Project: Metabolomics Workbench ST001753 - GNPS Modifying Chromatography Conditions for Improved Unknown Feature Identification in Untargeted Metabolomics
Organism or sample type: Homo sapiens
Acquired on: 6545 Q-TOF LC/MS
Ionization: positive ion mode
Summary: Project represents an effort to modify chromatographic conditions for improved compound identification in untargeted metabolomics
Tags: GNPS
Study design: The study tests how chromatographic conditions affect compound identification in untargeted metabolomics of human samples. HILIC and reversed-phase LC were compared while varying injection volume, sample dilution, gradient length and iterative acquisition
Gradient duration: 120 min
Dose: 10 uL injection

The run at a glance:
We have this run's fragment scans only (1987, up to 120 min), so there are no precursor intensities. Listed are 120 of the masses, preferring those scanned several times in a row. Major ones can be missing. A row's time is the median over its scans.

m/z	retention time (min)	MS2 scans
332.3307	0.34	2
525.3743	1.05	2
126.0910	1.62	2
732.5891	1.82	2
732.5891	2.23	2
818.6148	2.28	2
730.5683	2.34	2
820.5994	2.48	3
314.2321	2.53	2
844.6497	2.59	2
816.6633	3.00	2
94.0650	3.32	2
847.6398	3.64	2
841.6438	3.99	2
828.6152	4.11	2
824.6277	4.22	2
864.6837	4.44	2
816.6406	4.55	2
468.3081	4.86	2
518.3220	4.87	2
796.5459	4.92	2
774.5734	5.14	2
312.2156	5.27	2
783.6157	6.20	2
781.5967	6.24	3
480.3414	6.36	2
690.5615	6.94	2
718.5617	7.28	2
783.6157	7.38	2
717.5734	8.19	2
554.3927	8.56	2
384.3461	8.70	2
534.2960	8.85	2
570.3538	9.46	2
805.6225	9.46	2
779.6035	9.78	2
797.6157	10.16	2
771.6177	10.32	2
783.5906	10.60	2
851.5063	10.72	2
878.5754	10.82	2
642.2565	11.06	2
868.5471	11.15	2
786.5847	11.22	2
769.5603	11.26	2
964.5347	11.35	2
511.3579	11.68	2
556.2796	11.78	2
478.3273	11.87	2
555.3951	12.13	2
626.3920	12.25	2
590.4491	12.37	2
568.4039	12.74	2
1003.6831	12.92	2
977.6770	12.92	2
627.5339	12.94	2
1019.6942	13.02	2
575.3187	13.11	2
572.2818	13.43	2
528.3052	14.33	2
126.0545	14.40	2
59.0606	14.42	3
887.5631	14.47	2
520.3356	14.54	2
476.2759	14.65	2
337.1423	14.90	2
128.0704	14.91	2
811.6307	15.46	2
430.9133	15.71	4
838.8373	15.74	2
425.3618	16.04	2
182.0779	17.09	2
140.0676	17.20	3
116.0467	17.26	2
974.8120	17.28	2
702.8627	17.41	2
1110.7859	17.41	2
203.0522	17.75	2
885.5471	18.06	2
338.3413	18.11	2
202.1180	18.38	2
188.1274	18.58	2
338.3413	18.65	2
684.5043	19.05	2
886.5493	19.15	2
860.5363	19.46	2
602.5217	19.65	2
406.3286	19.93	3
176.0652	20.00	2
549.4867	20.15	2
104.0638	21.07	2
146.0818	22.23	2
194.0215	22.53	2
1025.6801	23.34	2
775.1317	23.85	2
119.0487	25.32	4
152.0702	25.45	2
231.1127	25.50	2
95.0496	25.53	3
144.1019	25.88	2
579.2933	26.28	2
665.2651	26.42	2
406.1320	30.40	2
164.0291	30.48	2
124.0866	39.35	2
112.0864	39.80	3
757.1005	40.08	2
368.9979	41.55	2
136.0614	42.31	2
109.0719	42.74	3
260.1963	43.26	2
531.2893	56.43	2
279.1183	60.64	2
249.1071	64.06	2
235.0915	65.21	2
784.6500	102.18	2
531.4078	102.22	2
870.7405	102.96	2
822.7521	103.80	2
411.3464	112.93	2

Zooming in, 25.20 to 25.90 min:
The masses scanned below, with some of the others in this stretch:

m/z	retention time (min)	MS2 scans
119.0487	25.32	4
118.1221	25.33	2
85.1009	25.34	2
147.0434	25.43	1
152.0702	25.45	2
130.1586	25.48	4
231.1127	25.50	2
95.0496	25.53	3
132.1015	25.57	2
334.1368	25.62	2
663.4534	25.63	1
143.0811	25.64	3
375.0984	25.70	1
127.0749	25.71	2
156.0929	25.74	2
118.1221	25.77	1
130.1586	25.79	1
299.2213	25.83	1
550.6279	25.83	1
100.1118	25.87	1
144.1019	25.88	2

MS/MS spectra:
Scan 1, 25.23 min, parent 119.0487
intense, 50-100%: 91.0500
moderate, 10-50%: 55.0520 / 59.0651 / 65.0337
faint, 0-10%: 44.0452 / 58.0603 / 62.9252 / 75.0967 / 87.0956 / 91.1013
Composition C8H7O+; not identified further. This scan alone may not settle the call.

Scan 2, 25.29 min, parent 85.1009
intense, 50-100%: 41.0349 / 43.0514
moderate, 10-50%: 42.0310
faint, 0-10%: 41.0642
Composition C6H13+; not identified further. This scan alone may not settle the call. Much of the strong signal is not assigned to this ion.

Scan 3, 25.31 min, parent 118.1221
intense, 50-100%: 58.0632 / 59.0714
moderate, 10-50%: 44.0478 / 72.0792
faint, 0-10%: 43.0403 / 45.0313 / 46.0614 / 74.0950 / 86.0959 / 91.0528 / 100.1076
Composition C6H16NO+; not identified further. This scan alone may not settle the call. Much of the strong signal is not assigned to this ion.

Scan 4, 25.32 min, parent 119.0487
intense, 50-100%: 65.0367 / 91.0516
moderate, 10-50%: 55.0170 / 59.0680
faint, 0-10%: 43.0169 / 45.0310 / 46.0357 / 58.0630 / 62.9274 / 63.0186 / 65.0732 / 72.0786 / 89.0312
Composition C8H7O+; not identified further. This scan alone may not settle the call. Much of the strong signal is not assigned to this ion.

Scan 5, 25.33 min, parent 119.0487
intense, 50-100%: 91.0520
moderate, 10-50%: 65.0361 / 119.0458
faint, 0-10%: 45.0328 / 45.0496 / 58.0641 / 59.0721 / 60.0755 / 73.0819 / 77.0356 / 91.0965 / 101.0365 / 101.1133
Composition C8H7O+; not identified further. This scan alone may not settle the call.

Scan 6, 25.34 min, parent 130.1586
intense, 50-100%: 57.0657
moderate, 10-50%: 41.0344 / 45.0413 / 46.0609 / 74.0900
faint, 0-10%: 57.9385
Composition C8H20N+; not identified further. Much of the strong signal is not assigned to this ion.

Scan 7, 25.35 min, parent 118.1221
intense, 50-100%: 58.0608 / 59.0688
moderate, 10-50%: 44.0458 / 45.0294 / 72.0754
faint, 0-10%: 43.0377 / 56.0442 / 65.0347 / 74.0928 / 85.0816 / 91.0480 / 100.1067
Composition C6H16NO+; not identified further. Much of the strong signal is not assigned to this ion.

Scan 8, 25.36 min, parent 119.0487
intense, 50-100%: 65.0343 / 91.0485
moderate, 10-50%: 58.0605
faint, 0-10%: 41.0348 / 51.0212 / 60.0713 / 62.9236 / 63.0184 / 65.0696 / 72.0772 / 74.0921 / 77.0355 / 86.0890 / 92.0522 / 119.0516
Composition C8H7O+; not identified further. This scan alone may not settle the call. Much of the strong signal is not assigned to this ion.

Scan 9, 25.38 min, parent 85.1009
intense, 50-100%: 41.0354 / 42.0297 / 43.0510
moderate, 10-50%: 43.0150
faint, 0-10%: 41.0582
Composition C6H13+; not identified further. Another ion of the same compound would help confirm this. Much of the strong signal is not assigned to this ion.

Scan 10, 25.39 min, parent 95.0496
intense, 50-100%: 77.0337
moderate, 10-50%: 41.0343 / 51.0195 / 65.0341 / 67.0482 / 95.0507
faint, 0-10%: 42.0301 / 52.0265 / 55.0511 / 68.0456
Ion formula probably C6H7O+. May be an in-source fragment. Much of the strong signal is not assigned to this ion.

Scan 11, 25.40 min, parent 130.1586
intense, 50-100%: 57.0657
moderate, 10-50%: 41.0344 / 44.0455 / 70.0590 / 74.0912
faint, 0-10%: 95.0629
Composition C8H20N+; not identified further. This scan alone may not settle the call. Much of the strong signal is not assigned to this ion.

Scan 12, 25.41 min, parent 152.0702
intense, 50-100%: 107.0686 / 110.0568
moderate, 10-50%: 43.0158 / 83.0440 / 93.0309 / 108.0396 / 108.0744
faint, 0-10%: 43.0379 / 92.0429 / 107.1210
Composition C8H10NO2+; not identified further. This scan alone may not settle the call. Much of the strong signal is not assigned to this ion.

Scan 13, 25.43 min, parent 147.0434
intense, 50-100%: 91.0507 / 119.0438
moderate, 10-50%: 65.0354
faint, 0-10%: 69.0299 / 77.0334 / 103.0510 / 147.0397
Ion formula probably C9H7O2+. Much of the strong signal is not assigned to this ion.

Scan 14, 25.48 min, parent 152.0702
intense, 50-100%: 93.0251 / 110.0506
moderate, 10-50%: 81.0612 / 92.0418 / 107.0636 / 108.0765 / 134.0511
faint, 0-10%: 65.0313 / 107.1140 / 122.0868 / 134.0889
Composition C8H10NO2+; not identified further. Much of the strong signal is not assigned to this ion.

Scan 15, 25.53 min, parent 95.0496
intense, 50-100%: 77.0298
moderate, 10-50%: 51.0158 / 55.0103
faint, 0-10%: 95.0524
Ion formula probably C6H7O+. This scan alone may not settle the call. Much of the strong signal is not assigned to this ion.

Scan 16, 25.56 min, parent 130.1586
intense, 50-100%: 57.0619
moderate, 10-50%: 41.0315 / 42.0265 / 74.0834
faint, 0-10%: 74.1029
Composition C8H20N+; not identified further. Much of the strong signal is not assigned to this ion.

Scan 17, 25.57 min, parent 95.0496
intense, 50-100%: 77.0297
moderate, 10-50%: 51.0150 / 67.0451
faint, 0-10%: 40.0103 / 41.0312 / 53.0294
Ion formula probably C6H7O+. This scan alone may not settle the call. Much of the strong signal is not assigned to this ion.

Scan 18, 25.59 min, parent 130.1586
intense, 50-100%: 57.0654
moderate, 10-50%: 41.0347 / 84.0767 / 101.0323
Composition C8H20N+; not identified further. Much of the strong signal is not assigned to this ion.

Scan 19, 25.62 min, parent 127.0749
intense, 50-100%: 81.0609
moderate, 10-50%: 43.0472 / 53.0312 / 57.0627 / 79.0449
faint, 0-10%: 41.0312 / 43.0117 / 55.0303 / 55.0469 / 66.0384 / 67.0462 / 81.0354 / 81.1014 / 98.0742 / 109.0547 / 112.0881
Ion formula probably C7H11O2+. Much of the strong signal is not assigned to this ion.

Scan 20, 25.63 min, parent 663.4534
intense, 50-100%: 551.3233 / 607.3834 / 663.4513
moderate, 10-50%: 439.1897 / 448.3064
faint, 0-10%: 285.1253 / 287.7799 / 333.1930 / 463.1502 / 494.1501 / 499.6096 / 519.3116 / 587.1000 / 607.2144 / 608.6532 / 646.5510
Ion formula probably C42H64O4P+.

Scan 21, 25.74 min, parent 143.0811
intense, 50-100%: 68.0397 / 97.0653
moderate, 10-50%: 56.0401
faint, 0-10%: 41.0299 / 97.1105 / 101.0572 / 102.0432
Ion C6H11N2O2+, likely [M+H]+ of C6H10N2O2; structure open.

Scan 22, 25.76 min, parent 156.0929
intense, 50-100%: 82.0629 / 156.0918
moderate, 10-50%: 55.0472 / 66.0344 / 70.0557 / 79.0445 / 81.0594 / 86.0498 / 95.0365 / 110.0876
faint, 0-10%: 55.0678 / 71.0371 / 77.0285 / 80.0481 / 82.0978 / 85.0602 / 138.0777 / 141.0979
Losses from the precursor: CH2O2 to 110.0876.

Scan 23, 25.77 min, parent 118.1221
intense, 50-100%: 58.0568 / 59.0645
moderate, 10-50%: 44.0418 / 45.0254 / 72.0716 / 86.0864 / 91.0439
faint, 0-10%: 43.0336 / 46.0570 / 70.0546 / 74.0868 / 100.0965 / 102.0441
Ion formula probably C6H16NO+. Much of the strong signal is not assigned to this ion.

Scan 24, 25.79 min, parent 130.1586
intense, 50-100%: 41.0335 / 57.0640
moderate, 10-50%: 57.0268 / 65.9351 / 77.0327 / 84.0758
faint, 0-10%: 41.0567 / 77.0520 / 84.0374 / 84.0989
Composition C8H20N+; not identified further. Much of the strong signal is not assigned to this ion.

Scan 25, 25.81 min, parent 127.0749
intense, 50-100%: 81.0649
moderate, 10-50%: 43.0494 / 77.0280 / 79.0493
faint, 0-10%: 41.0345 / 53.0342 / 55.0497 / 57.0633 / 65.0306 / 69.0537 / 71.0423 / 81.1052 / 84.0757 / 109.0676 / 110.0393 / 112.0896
Composition C7H11O2+; not identified further. Much of the strong signal is not assigned to this ion.

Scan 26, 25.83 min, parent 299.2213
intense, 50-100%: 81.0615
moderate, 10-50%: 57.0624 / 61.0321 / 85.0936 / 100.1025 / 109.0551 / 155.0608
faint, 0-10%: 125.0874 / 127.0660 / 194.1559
Composition C17H31O4+; not identified further. This scan alone may not settle the call. Much of the strong signal is not assigned to this ion.

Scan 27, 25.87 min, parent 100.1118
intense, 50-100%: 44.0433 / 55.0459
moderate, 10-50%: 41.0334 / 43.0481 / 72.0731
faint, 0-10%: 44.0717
Ion formula probably C6H14N+. Much of the strong signal is not assigned to this ion.

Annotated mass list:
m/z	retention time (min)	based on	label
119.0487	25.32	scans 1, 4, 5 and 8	probably C8H7O+
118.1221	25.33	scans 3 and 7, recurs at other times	probably C6H16NO+ (the spectrum may be mixed) (perhaps background, or a peak's tail)
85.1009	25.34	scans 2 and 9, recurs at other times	probably C6H13+ (the spectrum may be mixed) (perhaps background, or a peak's tail)
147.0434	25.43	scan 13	tentatively C9H7O2+ (the spectrum may be mixed)
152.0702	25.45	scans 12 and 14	probably C8H10NO2+ (the spectrum may be mixed)
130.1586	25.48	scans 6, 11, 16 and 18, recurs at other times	probably C8H20N+ (the spectrum may be mixed) (perhaps background, or a peak's tail)
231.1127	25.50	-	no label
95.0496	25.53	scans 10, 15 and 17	tentatively C6H7O+ (the spectrum may be mixed)
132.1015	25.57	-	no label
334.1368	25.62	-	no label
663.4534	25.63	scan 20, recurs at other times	tentatively C42H64O4P+ (perhaps background, or a peak's tail)
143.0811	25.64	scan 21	probably C6H10N2O2 [M+H]+
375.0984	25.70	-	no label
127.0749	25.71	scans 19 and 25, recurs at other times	tentatively C7H11O2+ (the spectrum may be mixed) (perhaps background, or a peak's tail)
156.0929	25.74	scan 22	no label
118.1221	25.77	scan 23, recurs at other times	tentatively C6H16NO+ (the spectrum may be mixed) (perhaps background, or a peak's tail)
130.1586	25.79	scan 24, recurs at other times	probably C8H20N+ (the spectrum may be mixed) (perhaps background, or a peak's tail)
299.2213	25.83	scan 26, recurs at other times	probably C17H31O4+ (the spectrum may be mixed) (perhaps background, or a peak's tail)
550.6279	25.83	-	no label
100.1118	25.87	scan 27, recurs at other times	tentatively C6H14N+ (the spectrum may be mixed) (perhaps background, or a peak's tail)
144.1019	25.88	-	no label